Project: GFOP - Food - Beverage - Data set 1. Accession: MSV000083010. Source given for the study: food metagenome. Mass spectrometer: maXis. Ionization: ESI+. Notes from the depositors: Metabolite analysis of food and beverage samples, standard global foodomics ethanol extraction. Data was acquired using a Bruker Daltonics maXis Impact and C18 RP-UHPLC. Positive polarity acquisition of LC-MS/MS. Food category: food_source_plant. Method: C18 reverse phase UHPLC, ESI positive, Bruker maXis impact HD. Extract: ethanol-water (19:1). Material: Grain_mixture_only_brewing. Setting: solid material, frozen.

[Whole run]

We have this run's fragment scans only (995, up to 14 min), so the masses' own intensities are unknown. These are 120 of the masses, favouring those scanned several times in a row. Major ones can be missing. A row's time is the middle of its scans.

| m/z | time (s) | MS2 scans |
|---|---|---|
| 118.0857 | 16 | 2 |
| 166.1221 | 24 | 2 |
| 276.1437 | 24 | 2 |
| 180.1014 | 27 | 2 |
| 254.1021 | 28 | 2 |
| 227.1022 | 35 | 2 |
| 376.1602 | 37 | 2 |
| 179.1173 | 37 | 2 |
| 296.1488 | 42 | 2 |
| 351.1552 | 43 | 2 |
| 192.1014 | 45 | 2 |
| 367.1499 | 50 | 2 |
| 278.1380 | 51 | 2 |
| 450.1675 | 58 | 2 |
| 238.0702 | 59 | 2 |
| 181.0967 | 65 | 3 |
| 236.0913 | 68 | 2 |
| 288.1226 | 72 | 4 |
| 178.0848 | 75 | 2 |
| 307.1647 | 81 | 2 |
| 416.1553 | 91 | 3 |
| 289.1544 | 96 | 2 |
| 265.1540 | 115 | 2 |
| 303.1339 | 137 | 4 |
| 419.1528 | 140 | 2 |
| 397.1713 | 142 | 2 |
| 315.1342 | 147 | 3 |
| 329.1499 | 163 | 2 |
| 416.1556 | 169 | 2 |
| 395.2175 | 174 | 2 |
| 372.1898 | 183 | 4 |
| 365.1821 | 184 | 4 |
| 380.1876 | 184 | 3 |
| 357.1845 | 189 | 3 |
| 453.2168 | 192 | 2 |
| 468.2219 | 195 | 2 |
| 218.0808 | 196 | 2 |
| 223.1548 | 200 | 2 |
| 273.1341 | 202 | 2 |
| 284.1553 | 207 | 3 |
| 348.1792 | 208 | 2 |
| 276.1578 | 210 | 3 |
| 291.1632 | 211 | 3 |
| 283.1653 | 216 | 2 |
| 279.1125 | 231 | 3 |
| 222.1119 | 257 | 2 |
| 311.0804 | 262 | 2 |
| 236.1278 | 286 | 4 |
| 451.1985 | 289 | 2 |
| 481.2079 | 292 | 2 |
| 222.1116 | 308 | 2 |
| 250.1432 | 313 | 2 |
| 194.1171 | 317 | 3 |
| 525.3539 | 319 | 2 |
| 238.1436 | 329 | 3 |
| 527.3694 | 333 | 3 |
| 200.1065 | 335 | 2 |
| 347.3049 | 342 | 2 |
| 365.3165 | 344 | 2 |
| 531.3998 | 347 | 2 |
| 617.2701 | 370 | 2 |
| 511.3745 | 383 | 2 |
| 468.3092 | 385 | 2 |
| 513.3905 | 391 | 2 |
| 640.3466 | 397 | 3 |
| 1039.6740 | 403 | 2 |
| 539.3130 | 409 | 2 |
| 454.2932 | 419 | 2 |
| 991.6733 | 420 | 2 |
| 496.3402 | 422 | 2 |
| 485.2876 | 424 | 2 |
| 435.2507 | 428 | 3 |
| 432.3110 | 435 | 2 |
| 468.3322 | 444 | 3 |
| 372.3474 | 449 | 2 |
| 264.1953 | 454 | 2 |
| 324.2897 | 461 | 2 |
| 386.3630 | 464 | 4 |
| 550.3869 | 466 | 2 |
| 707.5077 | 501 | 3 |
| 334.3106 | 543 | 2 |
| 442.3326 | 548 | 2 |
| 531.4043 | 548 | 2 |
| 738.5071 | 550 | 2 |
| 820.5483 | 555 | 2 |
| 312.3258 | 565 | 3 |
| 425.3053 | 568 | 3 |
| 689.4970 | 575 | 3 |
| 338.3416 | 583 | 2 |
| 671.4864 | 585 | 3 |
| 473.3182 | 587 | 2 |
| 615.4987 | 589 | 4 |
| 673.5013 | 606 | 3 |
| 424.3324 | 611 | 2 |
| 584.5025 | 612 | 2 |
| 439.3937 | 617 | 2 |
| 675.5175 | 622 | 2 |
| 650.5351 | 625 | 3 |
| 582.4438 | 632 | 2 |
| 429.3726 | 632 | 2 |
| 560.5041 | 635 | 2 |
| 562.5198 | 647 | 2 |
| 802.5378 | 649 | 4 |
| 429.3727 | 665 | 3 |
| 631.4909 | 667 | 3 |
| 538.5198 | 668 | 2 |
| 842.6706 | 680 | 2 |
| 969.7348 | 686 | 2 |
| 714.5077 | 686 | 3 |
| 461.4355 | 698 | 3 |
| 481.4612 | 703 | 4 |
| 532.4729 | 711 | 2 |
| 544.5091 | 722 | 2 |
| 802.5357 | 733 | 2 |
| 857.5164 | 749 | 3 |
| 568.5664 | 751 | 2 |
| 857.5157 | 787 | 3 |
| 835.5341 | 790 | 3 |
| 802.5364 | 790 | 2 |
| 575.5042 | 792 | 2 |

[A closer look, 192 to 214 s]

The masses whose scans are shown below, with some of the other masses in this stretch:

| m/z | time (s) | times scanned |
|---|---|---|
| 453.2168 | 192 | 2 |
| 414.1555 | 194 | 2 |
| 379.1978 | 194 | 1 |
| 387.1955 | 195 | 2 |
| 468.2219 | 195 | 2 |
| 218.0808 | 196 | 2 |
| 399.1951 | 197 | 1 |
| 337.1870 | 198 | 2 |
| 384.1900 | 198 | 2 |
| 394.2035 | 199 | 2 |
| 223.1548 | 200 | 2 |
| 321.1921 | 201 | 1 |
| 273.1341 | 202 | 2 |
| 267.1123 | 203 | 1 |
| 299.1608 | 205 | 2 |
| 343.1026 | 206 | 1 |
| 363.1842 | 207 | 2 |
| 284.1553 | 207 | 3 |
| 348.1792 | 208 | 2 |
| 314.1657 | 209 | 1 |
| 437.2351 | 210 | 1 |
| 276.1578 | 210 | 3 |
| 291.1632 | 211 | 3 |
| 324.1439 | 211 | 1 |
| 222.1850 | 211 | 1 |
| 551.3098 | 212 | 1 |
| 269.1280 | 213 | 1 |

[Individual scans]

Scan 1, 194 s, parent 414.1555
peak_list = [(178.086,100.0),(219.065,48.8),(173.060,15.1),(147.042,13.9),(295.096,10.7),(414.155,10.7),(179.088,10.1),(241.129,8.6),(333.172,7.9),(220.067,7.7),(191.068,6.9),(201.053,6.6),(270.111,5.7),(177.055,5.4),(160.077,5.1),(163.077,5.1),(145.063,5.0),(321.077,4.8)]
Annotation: Ion formula probably C22H24NO7+. Estimated probability 0.88.
Assigned peaks:
  m/z 414.155 C22H24NO7+ precursor
  m/z 295.096 C18H15O4+
  m/z 270.111 C16H16NO3+
  m/z 219.065 C12H11O4+
  m/z 201.053 C12H9O3+
  m/z 178.086 C10H12NO2+

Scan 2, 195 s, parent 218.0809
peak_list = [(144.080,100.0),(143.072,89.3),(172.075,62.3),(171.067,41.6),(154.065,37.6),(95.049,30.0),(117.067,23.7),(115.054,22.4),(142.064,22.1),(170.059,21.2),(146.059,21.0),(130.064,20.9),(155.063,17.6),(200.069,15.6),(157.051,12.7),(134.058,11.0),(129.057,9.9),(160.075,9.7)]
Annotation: Ion C12H12NO3+, likely [M+H]+ of C12H11NO3; structure open. Estimated probability 0.95.
Assigned peaks:
  m/z 200.069 C12H10NO2+
  m/z 172.075 C11H10NO+
  m/z 171.067 C11H9NO+•
  m/z 170.059 C11H8NO+
  m/z 160.075 C10H10NO+
  m/z 157.051 C10H7NO+•
  m/z 154.065 C11H8N+
  m/z 146.059 C9H8NO+
  m/z 144.080 C10H10N+
  m/z 143.072 C10H9N+•
  m/z 142.064 C10H8N+
  m/z 115.054 C9H7+
  m/z 95.049 C6H7O+

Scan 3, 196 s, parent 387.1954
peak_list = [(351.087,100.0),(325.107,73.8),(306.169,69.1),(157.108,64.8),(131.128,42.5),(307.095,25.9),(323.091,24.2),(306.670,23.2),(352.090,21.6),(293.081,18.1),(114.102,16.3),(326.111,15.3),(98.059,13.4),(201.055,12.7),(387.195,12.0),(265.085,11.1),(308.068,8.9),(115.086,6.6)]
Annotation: Small ions: 131.128 C5H15N4+, 115.086 C5H11N2O+. Formula: undetermined. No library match.

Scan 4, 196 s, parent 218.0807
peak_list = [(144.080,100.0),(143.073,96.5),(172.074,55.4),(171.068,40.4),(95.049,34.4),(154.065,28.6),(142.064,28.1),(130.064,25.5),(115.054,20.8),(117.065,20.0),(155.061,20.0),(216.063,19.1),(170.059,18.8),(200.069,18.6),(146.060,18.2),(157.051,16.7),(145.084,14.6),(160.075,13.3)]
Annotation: Ion C12H12NO3+, likely [M+H]+ of C12H11NO3; structure open. Estimated probability 0.95.
Assigned peaks:
  m/z 200.069 C12H10NO2+
  m/z 172.074 C11H10NO+
  m/z 171.068 C11H9NO+•
  m/z 170.059 C11H8NO+
  m/z 160.075 C10H10NO+
  m/z 157.051 C10H7NO+•
  m/z 154.065 C11H8N+
  m/z 146.060 C9H8NO+
  m/z 144.080 C10H10N+
  m/z 143.073 C10H9N+•
  m/z 142.064 C10H8N+
  m/z 130.064 C9H8N+
  m/z 115.054 C9H7+
  m/z 95.049 C6H7O+

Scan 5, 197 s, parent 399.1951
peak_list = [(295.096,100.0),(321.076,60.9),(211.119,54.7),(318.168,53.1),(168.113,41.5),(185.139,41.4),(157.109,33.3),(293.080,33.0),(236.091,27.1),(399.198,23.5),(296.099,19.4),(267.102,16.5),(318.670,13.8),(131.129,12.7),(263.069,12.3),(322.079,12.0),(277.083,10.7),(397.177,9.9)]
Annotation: Small ions: 131.129 C5H15N4+. Formula: undetermined. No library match.

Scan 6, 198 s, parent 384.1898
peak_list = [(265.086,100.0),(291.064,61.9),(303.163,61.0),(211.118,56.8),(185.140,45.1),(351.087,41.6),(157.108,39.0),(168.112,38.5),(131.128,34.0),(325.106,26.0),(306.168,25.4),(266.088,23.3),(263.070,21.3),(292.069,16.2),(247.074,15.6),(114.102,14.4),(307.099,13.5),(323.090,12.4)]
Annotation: Small ions: 131.128 C5H15N4+, 114.102 C5H12N3+. Formula: undetermined. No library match.

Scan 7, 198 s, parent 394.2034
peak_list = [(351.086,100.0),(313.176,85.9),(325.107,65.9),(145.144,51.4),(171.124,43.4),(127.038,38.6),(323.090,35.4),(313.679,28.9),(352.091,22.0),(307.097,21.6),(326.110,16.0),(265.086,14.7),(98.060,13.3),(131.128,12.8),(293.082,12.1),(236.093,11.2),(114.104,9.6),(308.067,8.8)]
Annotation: Small ions: 145.144 C6H17N4+, 131.128 C5H15N4+. Formula: undetermined. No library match.

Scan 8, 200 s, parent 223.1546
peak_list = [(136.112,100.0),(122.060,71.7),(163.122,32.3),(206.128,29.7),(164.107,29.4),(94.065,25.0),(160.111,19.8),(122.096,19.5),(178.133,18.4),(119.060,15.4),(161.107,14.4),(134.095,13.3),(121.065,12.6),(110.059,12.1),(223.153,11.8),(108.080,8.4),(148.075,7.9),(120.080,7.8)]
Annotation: The ion is best explained as C11H19N4O+.
Assigned peaks:
  m/z 223.153 C11H19N4O+ precursor
  m/z 206.128 C11H16N3O+
  m/z 178.133 C10H16N3+
  m/z 164.107 C10H14NO+
  m/z 163.122 C10H15N2+
  m/z 161.107 C10H13N2+
  m/z 148.075 C9H10NO+
  m/z 136.112 C9H14N+
  m/z 134.095 C9H12N+
  m/z 122.096 C8H12N+
  m/z 122.060 C7H8NO+
  m/z 121.065 C8H9O+
  m/z 120.080 C8H10N+
  m/z 119.060 C7H7N2+
  m/z 110.059 C6H8NO+
  m/z 108.080 C7H10N+
  m/z 94.065 C6H8N+

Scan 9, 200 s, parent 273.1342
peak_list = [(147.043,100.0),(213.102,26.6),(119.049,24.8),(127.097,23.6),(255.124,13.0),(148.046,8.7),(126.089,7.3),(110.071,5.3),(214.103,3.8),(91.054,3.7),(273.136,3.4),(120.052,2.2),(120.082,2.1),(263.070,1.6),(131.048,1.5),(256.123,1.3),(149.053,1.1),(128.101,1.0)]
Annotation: Level 3: related to the [M+H]+ ion of Coumaroyl agmatine, NC(N)=NCCCCNC(=O)C=Cc1ccc(O)cc1, with -H4 (-4.0313 Da). So [M+H]+ of C14H16N4O2. Reads as four fewer hydrogens (two more double bonds or rings). The formula is firmer than the structure.
Assigned peaks:
  m/z 273.136 C14H17N4O2+ precursor
  m/z 213.102 C13H13N2O+
  m/z 147.043 C9H7O2+
  m/z 127.097 C5H11N4+
  m/z 119.049 C8H7O+
  m/z 110.071 C5H8N3+
  m/z 91.054 C7H7+

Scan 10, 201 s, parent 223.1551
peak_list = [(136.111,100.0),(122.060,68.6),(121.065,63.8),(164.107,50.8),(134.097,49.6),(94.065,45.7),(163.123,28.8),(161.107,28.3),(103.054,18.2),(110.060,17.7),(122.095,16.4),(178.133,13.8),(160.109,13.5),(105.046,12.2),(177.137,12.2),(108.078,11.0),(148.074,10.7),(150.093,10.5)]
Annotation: Formula only (level 4): ion C11H19N4O+; adduct uncertain.
Assigned peaks:
  m/z 178.133 C10H16N3+
  m/z 164.107 C10H14NO+
  m/z 163.123 C10H15N2+
  m/z 161.107 C10H13N2+
  m/z 148.074 C9H10NO+
  m/z 136.111 C9H14N+
  m/z 134.097 C9H12N+
  m/z 122.095 C8H12N+
  m/z 122.060 C7H8NO+
  m/z 121.065 C8H9O+
  m/z 110.060 C6H8NO+
  m/z 103.054 C8H7+
  m/z 94.065 C6H8N+

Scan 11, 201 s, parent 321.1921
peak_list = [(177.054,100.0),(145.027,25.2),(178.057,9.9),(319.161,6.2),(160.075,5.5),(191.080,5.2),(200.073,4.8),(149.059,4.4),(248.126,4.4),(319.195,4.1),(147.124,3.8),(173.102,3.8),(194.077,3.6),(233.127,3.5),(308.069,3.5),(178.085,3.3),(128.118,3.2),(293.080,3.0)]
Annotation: Ion C16H25N4O3+, likely [M+H]+ of C16H24N4O3; structure open. Estimated probability 0.91.
Possible structures for C16H24N4O3 [M+H]+ (probability):
  CN=C(N)NCCCCNC(=O)C=Cc1ccc(O)c(OC)c1 (in silico): 0.20
  other: 0.80
Assigned peaks:
  m/z 191.080 C10H11N2O2+
  m/z 177.054 C10H9O3+
  m/z 160.075 C10H10NO+
  m/z 149.059 C9H9O2+
  m/z 145.027 C9H5O2+

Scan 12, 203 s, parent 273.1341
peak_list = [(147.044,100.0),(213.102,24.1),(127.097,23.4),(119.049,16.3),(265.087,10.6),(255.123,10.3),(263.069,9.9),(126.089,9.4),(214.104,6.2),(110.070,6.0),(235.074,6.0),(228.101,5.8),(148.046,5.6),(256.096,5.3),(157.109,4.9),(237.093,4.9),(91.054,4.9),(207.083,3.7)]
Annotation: Ion C14H17N4O2+, likely [M+H]+ of C14H16N4O2; structure open. Estimated probability 0.93. Likely class: Cinnamic acids and derivatives.
Assigned peaks:
  m/z 255.123 C14H15N4O+
  m/z 213.102 C13H13N2O+
  m/z 147.044 C9H7O2+
  m/z 127.097 C5H11N4+
  m/z 119.049 C8H7O+
  m/z 110.070 C5H8N3+
  m/z 91.054 C7H7+

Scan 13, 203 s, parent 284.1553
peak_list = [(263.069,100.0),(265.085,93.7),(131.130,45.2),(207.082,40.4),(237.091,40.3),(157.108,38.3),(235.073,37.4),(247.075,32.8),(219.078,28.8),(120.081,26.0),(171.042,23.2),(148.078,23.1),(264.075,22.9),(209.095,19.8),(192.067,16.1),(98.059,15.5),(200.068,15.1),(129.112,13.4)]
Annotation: Formula: undetermined. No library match.

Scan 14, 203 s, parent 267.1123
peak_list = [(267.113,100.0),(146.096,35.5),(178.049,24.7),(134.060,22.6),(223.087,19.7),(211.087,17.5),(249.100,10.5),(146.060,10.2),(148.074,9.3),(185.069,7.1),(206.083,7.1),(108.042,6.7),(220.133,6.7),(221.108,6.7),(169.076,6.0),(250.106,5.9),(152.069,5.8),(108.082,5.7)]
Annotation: Ion formula probably C16H15N2O2+. The call may need more than this one scan.

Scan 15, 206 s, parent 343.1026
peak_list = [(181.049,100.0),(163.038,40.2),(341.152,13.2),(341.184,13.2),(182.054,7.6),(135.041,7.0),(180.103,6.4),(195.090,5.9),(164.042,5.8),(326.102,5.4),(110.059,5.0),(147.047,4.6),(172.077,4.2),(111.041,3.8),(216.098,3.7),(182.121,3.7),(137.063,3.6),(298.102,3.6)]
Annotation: Ion C15H19O9+, likely [M+H]+ of C15H18O9; structure open. Estimated probability 0.81.
Assigned peaks:
  m/z 181.049 C9H9O4+
  m/z 163.038 C9H7O3+

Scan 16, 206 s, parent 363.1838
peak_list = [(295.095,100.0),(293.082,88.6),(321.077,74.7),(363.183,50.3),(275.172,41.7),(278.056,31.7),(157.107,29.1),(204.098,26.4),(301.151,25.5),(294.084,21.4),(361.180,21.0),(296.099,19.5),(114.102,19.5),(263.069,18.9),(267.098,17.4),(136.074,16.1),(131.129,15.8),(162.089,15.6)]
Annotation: Small ions: 157.107 C6H13N4O+, 131.129 C5H15N4+. Formula: undetermined. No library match.

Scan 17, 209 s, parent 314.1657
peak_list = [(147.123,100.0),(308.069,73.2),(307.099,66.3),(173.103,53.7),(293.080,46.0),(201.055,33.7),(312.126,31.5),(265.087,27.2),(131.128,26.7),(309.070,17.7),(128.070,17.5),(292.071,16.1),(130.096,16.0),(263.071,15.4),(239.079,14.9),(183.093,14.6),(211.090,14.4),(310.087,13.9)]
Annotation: Small ions: 147.123 C5H15N4O+. Formula: undetermined. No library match.

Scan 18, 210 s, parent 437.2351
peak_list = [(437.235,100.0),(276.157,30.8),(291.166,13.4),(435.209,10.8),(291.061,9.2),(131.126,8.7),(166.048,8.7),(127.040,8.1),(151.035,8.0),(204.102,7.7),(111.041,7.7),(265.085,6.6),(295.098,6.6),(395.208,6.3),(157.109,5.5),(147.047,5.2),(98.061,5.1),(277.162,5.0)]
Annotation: Ion formula probably C18H38NaO10+. This ion alone may not settle the call.

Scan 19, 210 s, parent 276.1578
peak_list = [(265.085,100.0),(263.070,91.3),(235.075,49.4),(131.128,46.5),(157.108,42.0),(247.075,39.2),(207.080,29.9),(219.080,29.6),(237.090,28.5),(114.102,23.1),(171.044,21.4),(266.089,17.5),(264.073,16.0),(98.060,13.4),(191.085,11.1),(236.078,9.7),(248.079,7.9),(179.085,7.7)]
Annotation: Small ions: 131.128 C5H15N4+, 114.102 C5H12N3+. Formula: undetermined. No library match.

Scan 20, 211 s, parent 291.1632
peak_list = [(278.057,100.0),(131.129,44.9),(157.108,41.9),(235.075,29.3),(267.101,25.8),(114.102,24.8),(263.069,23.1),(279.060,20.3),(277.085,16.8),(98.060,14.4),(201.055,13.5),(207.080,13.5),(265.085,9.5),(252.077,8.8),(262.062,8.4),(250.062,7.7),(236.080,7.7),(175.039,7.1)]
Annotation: Small ions: 131.129 C5H15N4+, 114.102 C5H12N3+. Formula: undetermined. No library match.

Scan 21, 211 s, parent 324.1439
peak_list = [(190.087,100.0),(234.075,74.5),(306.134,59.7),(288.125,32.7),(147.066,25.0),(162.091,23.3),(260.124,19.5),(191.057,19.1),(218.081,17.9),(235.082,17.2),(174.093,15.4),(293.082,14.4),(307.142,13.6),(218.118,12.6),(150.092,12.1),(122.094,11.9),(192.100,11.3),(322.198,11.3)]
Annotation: Ion formula probably C16H22NO6+. Estimated probability 0.76.
Assigned peaks:
  m/z 307.142 C16H21NO5+•
  m/z 306.134 C16H20NO5+
  m/z 234.075 C12H12NO4+
  m/z 218.118 C13H16NO2+
  m/z 218.081 C12H12NO3+
  m/z 192.100 C11H14NO2+
  m/z 191.057 C10H9NO3+•
  m/z 190.087 C11H12NO2+
  m/z 162.091 C10H12NO+

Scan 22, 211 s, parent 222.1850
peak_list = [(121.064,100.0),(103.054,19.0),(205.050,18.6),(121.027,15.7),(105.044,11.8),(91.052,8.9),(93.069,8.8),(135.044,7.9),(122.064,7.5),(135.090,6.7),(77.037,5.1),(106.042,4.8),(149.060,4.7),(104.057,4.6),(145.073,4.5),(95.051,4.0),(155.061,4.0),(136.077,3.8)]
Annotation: Ion formula C14H24NO+; adduct and structure open. Estimated probability 0.98.
Assigned peaks:
  m/z 121.064 C8H9O+
  m/z 103.054 C8H7+
  m/z 93.069 C7H9+

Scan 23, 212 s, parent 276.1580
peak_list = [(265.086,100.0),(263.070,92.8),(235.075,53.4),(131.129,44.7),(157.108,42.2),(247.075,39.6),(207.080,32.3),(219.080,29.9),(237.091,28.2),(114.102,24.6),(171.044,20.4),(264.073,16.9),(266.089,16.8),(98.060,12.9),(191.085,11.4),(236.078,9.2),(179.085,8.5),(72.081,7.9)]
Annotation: Small ions: 131.129 C5H15N4+, 114.102 C5H12N3+, 98.060 C5H8NO+, 72.081 C4H10N+. Formula: undetermined. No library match.

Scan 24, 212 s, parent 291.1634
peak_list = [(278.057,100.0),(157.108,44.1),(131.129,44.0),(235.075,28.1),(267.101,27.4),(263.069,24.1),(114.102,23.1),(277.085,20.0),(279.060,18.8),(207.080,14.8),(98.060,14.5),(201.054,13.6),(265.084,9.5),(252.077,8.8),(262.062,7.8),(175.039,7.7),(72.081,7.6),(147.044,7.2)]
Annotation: Small ions: 131.129 C5H15N4+, 114.102 C5H12N3+, 72.081 C4H10N+. Formula: undetermined. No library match.

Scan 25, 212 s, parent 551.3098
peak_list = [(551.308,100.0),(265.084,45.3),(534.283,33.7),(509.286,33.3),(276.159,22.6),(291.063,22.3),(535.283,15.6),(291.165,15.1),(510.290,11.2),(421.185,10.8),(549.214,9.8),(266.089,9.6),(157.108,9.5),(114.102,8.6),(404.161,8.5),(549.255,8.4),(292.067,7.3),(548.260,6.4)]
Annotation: Tentatively Hordatine A, NC(N)=NCCCCNC(=O)C=Cc1ccc2c(c1)C(C(=O)NCCCCN=C(N)N)C(c1ccc(O)cc1)O2 (C28H38N8O4, [M+H]+). Estimated probability 0.64.
Possible structures for C28H38N8O4 [M+H]+ (probability):
  Hordatine A, NC(N)=NCCCCNC(=O)C=Cc1ccc2c(c1)C(C(=O)NCCCCN=C(N)N)C(c1ccc(O)cc1)O2: 0.64
  NNC=NCCCCNC(=O)C=Cc1ccc2c(c1)C(C(=O)NCCCCN=CNN)C(c1ccc(O)cc1)O2: 0.04
  other: 0.32
Assigned peaks:
  m/z 551.308 C28H39N8O4+ precursor
  m/z 534.283 C28H36N7O4+
  m/z 509.286 C27H37N6O4+
  m/z 421.185 C23H25N4O4+
  m/z 404.161 C23H22N3O4+
  m/z 276.159 C16H22NO3+
  m/z 157.108 C6H13N4O+
  m/z 114.102 C5H12N3+

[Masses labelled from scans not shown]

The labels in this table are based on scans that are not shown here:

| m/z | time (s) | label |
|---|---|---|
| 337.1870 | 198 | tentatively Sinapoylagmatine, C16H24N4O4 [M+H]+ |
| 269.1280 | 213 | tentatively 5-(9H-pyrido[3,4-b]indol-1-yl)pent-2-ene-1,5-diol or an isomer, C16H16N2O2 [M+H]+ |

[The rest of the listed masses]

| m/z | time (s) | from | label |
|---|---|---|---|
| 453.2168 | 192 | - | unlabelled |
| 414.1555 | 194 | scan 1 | tentatively C22H24NO7+ |
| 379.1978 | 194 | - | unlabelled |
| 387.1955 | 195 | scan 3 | unlabelled |
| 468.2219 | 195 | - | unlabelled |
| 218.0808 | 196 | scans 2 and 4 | probably C12H11NO3 [M+H]+ |
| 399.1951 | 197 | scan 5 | unlabelled |
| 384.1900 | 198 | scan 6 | unlabelled |
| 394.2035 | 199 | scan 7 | unlabelled |
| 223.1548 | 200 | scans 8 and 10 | C11H19N4O+ |
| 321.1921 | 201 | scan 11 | probably C16H24N4O3 [M+H]+ |
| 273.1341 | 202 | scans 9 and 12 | probably C14H16N4O2 [M+H]+ |
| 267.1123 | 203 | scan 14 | tentatively C16H15N2O2+ |
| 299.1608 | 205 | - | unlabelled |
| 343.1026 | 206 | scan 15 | probably C15H18O9 [M+H]+ |
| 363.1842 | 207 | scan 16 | unlabelled |
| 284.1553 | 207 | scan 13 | unlabelled |
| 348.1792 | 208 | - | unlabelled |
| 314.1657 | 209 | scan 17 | unlabelled |
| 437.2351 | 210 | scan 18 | tentatively C18H38NaO10+ |
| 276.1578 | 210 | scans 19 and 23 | unlabelled |
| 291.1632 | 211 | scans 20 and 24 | unlabelled |
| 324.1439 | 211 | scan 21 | tentatively C16H22NO6+ |
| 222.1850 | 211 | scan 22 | C14H24NO+ |
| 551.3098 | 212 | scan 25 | tentatively Hordatine A, C28H38N8O4 [M+H]+ |